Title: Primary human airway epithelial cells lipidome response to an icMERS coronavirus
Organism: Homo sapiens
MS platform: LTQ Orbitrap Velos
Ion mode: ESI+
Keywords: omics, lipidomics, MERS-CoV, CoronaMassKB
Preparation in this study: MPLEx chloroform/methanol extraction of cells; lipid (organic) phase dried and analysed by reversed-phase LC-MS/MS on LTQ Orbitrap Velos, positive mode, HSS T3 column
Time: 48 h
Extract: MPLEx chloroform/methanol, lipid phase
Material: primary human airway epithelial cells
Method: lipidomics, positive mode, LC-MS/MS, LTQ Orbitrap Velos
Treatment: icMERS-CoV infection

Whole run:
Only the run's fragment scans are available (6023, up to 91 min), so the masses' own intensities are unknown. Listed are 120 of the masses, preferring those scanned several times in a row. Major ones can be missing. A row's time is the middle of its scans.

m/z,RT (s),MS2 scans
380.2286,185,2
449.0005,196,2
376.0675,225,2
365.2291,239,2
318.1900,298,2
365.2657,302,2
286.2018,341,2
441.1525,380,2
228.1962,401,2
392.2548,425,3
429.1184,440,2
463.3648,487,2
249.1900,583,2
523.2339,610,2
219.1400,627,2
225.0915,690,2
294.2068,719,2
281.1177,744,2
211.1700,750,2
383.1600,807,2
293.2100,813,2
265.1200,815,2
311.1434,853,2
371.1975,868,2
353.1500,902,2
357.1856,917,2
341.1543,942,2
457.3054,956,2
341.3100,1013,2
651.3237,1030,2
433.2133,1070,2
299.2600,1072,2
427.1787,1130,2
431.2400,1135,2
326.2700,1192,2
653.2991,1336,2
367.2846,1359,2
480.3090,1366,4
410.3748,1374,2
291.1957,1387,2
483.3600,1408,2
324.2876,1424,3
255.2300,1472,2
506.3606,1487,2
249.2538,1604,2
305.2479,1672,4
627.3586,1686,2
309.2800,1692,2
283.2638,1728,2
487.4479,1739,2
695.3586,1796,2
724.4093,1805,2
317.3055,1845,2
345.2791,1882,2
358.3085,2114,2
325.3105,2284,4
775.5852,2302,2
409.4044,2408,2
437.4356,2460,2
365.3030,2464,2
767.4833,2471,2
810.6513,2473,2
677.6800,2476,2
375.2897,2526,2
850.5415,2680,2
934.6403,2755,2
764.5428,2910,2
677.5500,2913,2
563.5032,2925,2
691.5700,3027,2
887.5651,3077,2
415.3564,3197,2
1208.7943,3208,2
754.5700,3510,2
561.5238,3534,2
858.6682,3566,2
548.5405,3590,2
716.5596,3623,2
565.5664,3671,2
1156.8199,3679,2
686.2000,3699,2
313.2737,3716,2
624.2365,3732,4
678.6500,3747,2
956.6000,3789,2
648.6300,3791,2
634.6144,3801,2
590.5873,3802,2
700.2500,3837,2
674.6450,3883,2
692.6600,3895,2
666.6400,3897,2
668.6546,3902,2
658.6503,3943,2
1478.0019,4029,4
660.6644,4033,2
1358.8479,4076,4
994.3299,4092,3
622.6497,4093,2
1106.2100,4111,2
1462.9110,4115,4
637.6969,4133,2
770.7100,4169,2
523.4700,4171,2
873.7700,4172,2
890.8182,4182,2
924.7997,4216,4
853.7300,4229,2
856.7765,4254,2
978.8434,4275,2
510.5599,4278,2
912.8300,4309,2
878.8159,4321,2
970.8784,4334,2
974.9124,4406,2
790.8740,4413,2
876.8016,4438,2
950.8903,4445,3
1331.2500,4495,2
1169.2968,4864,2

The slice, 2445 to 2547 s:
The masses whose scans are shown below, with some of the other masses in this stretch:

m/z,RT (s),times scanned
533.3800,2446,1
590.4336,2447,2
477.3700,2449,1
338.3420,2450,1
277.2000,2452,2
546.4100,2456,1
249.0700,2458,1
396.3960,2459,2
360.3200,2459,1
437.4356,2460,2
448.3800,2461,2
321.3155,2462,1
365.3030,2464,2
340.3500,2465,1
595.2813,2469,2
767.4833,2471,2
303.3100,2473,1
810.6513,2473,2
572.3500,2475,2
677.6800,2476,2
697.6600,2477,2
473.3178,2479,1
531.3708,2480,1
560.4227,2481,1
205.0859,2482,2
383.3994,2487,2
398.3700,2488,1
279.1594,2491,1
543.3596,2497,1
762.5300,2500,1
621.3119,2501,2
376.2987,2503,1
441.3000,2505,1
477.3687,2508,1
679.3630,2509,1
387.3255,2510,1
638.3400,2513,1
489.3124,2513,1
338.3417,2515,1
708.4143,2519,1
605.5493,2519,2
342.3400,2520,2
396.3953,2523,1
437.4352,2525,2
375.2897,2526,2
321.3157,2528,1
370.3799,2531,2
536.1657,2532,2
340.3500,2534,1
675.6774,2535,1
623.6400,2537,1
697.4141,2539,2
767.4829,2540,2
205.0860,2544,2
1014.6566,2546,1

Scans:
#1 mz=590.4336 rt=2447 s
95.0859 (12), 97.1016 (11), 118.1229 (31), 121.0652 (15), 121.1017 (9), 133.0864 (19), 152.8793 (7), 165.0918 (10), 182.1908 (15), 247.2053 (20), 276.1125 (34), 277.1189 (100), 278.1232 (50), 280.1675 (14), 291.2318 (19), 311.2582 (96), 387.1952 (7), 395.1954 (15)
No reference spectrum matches. No confident formula. Small ions: 133.0864 C6H13O3+, 121.1017 C9H13+, 121.0652 C8H9O+, 118.1229 C6H16NO+, 97.1016 C7H13+, 95.0859 C7H11+.

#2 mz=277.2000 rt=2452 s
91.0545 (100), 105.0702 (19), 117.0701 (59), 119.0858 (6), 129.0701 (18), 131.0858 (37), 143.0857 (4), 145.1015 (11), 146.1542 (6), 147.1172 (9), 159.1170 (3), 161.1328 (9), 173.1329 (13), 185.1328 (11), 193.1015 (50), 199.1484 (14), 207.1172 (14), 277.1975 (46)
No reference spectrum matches. No confident formula. Small ions: 173.1329 C13H17+, 161.1328 C12H17+, 147.1172 C11H15+, 146.1542 C8H20NO+, 145.1015 C11H13+, 131.0858 C10H11+, 119.0858 C9H11+, 117.0701 C9H9+, 105.0702 C8H9+, 91.0545 C7H7+.

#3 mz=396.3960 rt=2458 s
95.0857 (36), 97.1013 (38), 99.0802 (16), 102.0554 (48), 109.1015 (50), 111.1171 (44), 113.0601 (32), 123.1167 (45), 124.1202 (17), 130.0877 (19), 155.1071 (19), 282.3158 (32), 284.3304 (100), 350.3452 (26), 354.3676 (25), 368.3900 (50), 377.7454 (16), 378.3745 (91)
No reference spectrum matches. No confident formula. Small ions: 155.1071 C9H15O2+, 123.1167 C9H15+, 113.0601 C6H9O2+, 111.1171 C8H15+, 109.1015 C8H13+, 102.0554 C4H8NO2+, 97.1013 C7H13+, 95.0857 C7H11+.

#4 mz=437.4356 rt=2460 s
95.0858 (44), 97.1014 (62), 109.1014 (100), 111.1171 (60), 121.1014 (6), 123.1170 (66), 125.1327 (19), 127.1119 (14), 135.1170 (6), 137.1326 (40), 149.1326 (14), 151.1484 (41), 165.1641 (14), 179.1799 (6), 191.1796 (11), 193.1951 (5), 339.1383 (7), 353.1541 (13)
Likely formula C29H56O2 ([M+H]+, ion C29H57O2+). Confidence 0.86.
Peaks: 95.0858 C7H11+ | 97.1014 C7H13+ | 109.1014 C8H13+ | 111.1171 C8H15+ | 121.1014 C9H13+ | 123.1170 C9H15+ | 125.1327 C9H17+ | 127.1119 C8H15O+ | 135.1170 C10H15+ | 137.1326 C10H17+ | 149.1326 C11H17+ | 151.1484 C11H19+ | 165.1641 C12H21+ | 179.1799 C13H23+ | 191.1796 C14H23+ | 193.1951 C14H25+

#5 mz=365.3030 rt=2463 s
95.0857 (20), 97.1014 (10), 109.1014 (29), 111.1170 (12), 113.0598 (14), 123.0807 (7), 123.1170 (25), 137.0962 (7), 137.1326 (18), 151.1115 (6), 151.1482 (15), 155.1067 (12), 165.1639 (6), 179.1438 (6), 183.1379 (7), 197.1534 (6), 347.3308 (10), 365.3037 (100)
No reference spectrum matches. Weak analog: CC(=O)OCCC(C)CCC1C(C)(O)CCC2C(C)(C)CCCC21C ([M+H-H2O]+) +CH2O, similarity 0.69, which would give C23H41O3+. Tentative formulas, best first: C21H42NaO3+, score 0.10. Small ions: 165.1639 C12H21+, 151.1482 C11H19+, 137.1326 C10H17+, 123.1170 C9H15+, 123.0807 C8H11O+, 111.1170 C8H15+, 109.1014 C8H13+, 97.1014 C7H13+, 95.0857 C7H11+.

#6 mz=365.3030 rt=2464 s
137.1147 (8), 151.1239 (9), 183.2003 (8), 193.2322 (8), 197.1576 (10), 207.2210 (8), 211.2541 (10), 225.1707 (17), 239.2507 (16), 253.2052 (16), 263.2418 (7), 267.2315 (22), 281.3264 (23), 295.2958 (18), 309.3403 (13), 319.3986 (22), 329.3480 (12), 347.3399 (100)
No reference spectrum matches. No confident formula. Small ions: 151.1239 C9H15N2+.

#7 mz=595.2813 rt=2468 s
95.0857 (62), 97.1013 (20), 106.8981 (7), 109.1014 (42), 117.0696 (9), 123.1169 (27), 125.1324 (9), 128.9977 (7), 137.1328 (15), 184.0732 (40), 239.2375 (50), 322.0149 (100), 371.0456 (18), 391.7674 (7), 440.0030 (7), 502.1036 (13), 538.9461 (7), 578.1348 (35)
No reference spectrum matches. Tentative formulas, best first: C36H39N2O6+, score 0.09. Small ions: 137.1328 C10H17+, 125.1324 C9H17+, 123.1169 C9H15+, 117.0696 C9H9+, 109.1014 C8H13+, 97.1013 C7H13+, 95.0857 C7H11+.

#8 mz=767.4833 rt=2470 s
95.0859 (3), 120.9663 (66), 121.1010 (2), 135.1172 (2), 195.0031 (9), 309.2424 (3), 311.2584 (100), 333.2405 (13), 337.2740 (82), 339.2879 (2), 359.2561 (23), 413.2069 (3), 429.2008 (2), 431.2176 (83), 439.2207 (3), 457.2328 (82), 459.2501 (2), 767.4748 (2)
Likely formula C40H73O10P ([M+Na]+, ion C40H73NaO10P+). Confidence 0.83. Class: Glycerophospholipids.
Peaks: 195.0031 C3H9NaO6P+ | 311.2584 C19H35O3+ | 333.2405 C19H34NaO3+ | 337.2740 C21H37O3+ | 359.2561 C21H36NaO3+ | 431.2176 C19H37NaO7P+ | 457.2328 C21H39NaO7P+

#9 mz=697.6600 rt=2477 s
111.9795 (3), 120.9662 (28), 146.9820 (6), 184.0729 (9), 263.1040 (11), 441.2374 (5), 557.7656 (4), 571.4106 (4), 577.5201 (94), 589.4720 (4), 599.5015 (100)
Reads as inorganic or metal-containing ion. Confidence 0.80.

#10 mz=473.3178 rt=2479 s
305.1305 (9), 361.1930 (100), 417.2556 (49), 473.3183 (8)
Likely formula C29H45O3P ([M+H]+, ion C29H46O3P+). Confidence 0.70. Class: Benzene and substituted derivatives.
Peaks: 305.1305 C17H22O3P+ | 361.1930 C21H30O3P+ | 417.2556 C25H38O3P+ | 473.3183 C29H46O3P+ (precursor)

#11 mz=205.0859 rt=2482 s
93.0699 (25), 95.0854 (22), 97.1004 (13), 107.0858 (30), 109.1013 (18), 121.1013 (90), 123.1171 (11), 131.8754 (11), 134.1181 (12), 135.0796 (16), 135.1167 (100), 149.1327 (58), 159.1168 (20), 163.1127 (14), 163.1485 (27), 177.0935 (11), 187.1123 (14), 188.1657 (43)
Ion formula C12H13O3+; adduct and structure open.

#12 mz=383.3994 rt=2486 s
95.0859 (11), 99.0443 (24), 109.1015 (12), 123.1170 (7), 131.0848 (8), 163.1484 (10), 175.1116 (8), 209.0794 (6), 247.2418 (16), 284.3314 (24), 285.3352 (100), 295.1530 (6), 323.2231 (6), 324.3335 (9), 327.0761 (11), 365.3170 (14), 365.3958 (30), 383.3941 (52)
Best ion formula, uncertain: C24H51N2O+.

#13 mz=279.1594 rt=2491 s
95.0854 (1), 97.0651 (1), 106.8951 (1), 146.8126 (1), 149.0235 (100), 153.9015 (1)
Likely formula C16H22O4 ([M+H]+, ion C16H23O4+). Confidence 0.98. Class: Benzene and substituted derivatives.
Peaks: 149.0235 C8H5O3+

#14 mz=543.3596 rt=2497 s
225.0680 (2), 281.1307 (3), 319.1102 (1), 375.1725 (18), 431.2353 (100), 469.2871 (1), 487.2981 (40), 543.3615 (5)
Likely formula C33H51O4P ([M+H]+, ion C33H52O4P+). Confidence 0.91.
Chance of each structure for C33H51O4P [M+H]+: CCC(C)OP1(=O)Oc2c(cc(C(C)(C)C)cc2C(C)(C)C)Cc2cc(C(C)(C)C)cc(C(C)(C)C)c2O1, p=14% | other, p=86%
Peaks: 375.1725 C21H28O4P+ | 431.2353 C25H36O4P+ | 487.2981 C29H44O4P+ | 543.3615 C33H52O4P+ (precursor)

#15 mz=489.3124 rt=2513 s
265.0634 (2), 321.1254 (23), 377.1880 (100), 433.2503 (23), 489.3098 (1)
Likely formula C29H45O4P ([M+H]+, ion C29H46O4P+). Confidence 0.92.
Chance of each structure for C29H45O4P [M+H]+: bis(2,4-ditert-butylphenyl) methyl phosphate, COP(=O)(Oc1ccc(C(C)(C)C)cc1C(C)(C)C)Oc1ccc(C(C)(C)C)cc1C(C)(C)C, p=30% | other, p=70%
Peaks: 321.1254 C17H22O4P+ | 377.1880 C21H30O4P+ | 433.2503 C25H38O4P+ | 489.3098 C29H46O4P+ (precursor)

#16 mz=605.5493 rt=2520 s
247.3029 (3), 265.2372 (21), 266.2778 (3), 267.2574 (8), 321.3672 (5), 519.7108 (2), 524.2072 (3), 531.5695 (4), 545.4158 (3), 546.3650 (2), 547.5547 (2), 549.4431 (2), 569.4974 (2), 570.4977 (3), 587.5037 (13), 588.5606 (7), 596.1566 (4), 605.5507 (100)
Ion formula C39H73O4+; adduct and structure open. A better scan would help confirm this.

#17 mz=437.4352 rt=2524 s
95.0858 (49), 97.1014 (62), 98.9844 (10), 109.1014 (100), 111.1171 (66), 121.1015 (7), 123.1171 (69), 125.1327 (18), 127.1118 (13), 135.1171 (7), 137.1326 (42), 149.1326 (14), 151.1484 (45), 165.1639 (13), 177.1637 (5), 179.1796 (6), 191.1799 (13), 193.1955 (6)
Likely formula C29H56O2 ([M+H]+, ion C29H57O2+). Confidence 0.86.
Peaks: 95.0858 C7H11+ | 97.1014 C7H13+ | 109.1014 C8H13+ | 111.1171 C8H15+ | 121.1015 C9H13+ | 123.1171 C9H15+ | 125.1327 C9H17+ | 127.1118 C8H15O+ | 135.1171 C10H15+ | 137.1326 C10H17+ | 149.1326 C11H17+ | 151.1484 C11H19+ | 165.1639 C12H21+ | 177.1637 C13H21+ | 179.1796 C13H23+ | 191.1799 C14H23+ | 193.1955 C14H25+

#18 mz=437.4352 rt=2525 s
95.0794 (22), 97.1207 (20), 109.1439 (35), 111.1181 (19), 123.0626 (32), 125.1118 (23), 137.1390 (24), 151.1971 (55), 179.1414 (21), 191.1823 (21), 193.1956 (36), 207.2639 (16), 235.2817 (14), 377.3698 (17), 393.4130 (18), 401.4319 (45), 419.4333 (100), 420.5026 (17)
Ion formula C29H57O2+; adduct and structure open. A better scan would help confirm this. Much of the strong signal is not assigned to this ion.

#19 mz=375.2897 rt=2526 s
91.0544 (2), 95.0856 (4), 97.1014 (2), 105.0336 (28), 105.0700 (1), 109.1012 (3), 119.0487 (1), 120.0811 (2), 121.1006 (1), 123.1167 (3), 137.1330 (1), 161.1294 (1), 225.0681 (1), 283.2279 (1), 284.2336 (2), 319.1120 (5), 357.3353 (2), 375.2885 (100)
Best ion formula, uncertain: C24H39O3+. Confidence 0.66.
Peaks: 91.0544 C7H7+ | 95.0856 C7H11+ | 97.1014 C7H13+ | 105.0336 C7H5O+ | 105.0700 C8H9+ | 109.1012 C8H13+ | 123.1167 C9H15+ | 137.1330 C10H17+ | 283.2279 C17H31O3+ | 375.2885 C24H39O3+ (precursor)

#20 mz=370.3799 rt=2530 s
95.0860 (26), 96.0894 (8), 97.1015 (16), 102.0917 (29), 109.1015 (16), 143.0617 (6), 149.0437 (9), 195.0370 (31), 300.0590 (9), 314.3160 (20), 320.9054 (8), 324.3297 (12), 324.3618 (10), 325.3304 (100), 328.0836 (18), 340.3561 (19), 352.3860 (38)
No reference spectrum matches. No confident formula. Small ions: 109.1015 C8H13+, 102.0917 C5H12NO+, 97.1015 C7H13+, 95.0860 C7H11+.

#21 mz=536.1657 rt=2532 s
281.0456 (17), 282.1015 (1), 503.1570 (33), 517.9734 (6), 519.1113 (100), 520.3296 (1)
Reads as siloxane background ion. A better scan would help confirm this. Confidence 0.93.

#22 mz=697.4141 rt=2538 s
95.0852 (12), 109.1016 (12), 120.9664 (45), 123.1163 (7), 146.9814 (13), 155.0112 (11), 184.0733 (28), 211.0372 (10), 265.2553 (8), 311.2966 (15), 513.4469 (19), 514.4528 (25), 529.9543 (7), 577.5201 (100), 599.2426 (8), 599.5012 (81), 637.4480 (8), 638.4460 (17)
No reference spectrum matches. No confident formula. Small ions: 123.1163 C9H15+, 109.1016 C8H13+, 95.0852 C7H11+.

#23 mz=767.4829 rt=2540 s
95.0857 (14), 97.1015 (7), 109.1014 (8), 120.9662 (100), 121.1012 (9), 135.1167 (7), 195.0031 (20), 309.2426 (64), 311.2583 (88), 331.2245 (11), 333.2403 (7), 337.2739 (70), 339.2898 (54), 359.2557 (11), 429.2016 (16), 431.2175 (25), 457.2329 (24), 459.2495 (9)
Best ion formula, uncertain: C40H73NaO10P+. Confidence 0.83. Class: Glycerophospholipids.
Peaks: 95.0857 C7H11+ | 97.1015 C7H13+ | 109.1014 C8H13+ | 121.1012 C9H13+ | 135.1167 C10H15+ | 195.0031 C3H9NaO6P+ | 309.2426 C19H33O3+ | 311.2583 C19H35O3+ | 331.2245 C19H32NaO3+ | 333.2403 C19H34NaO3+ | 337.2739 C21H37O3+ | 339.2898 C21H39O3+ | 359.2557 C21H36NaO3+ | 429.2016 C19H35NaO7P+ | 431.2175 C19H37NaO7P+ | 457.2329 C21H39NaO7P+

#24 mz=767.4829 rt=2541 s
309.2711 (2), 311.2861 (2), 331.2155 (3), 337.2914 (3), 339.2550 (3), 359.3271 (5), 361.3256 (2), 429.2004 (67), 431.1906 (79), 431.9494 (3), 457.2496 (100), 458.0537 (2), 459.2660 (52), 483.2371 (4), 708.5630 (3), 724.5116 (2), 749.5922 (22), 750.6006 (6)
Best ion formula, uncertain: C40H73NaO10P+. A better scan would help confirm this.

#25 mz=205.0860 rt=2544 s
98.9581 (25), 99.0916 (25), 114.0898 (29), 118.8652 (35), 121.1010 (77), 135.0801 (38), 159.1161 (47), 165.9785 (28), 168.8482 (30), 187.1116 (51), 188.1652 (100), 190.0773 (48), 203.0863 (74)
Best ion formula, uncertain: C12H13O3+. A better scan would help confirm this.

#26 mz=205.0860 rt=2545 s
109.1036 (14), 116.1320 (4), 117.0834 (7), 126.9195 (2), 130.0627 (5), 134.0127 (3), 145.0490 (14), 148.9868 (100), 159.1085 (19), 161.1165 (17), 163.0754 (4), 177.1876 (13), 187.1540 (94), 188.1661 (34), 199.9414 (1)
Best ion formula, uncertain: C12H13O3+. A better scan would help confirm this. Much of the strong signal is not assigned to this ion.

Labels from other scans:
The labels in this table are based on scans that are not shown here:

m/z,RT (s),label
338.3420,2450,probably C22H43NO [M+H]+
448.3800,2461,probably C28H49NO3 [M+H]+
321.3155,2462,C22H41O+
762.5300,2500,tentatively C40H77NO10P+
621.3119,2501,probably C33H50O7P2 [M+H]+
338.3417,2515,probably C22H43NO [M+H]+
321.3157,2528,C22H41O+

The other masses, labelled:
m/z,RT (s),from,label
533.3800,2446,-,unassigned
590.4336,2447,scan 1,unassigned
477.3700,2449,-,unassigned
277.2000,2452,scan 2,unassigned
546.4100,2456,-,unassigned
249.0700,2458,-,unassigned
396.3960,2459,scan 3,unassigned
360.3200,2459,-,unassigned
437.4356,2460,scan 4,probably C29H56O2 [M+H]+
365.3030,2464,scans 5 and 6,unassigned
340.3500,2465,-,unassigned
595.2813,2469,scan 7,unassigned
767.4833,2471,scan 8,probably C40H73O10P [M+Na]+
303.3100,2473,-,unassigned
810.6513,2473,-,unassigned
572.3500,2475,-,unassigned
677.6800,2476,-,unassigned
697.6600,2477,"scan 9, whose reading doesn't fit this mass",unassigned
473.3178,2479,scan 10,probably C29H45O3P [M+H]+
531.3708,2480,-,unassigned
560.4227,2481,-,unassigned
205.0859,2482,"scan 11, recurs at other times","probably C12H13O3+ (perhaps background, or a peak's tail)"
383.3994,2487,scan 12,tentatively C24H51N2O+
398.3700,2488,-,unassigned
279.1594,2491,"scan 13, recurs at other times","probably C16H22O4 [M+H]+ (perhaps background, or a peak's tail)"
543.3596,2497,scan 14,probably C33H51O4P [M+H]+
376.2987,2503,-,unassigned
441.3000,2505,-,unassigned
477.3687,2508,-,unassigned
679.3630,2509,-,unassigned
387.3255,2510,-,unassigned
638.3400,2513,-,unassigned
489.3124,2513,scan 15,probably C29H45O4P [M+H]+
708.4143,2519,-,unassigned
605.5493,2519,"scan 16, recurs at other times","probably C39H73O4+ (perhaps background, or a peak's tail)"
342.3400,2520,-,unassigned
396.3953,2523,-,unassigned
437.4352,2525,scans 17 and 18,probably C29H56O2 [M+H]+
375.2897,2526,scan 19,tentatively C24H39O3+
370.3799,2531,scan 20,unassigned
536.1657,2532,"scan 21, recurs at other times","probably a siloxane background ion (perhaps background, or a peak's tail)"
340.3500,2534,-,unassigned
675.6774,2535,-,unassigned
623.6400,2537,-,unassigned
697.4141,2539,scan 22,unassigned
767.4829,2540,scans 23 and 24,tentatively C40H73NaO10P+
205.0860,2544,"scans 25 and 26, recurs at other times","tentatively C12H13O3+ (perhaps background, or a peak's tail)"
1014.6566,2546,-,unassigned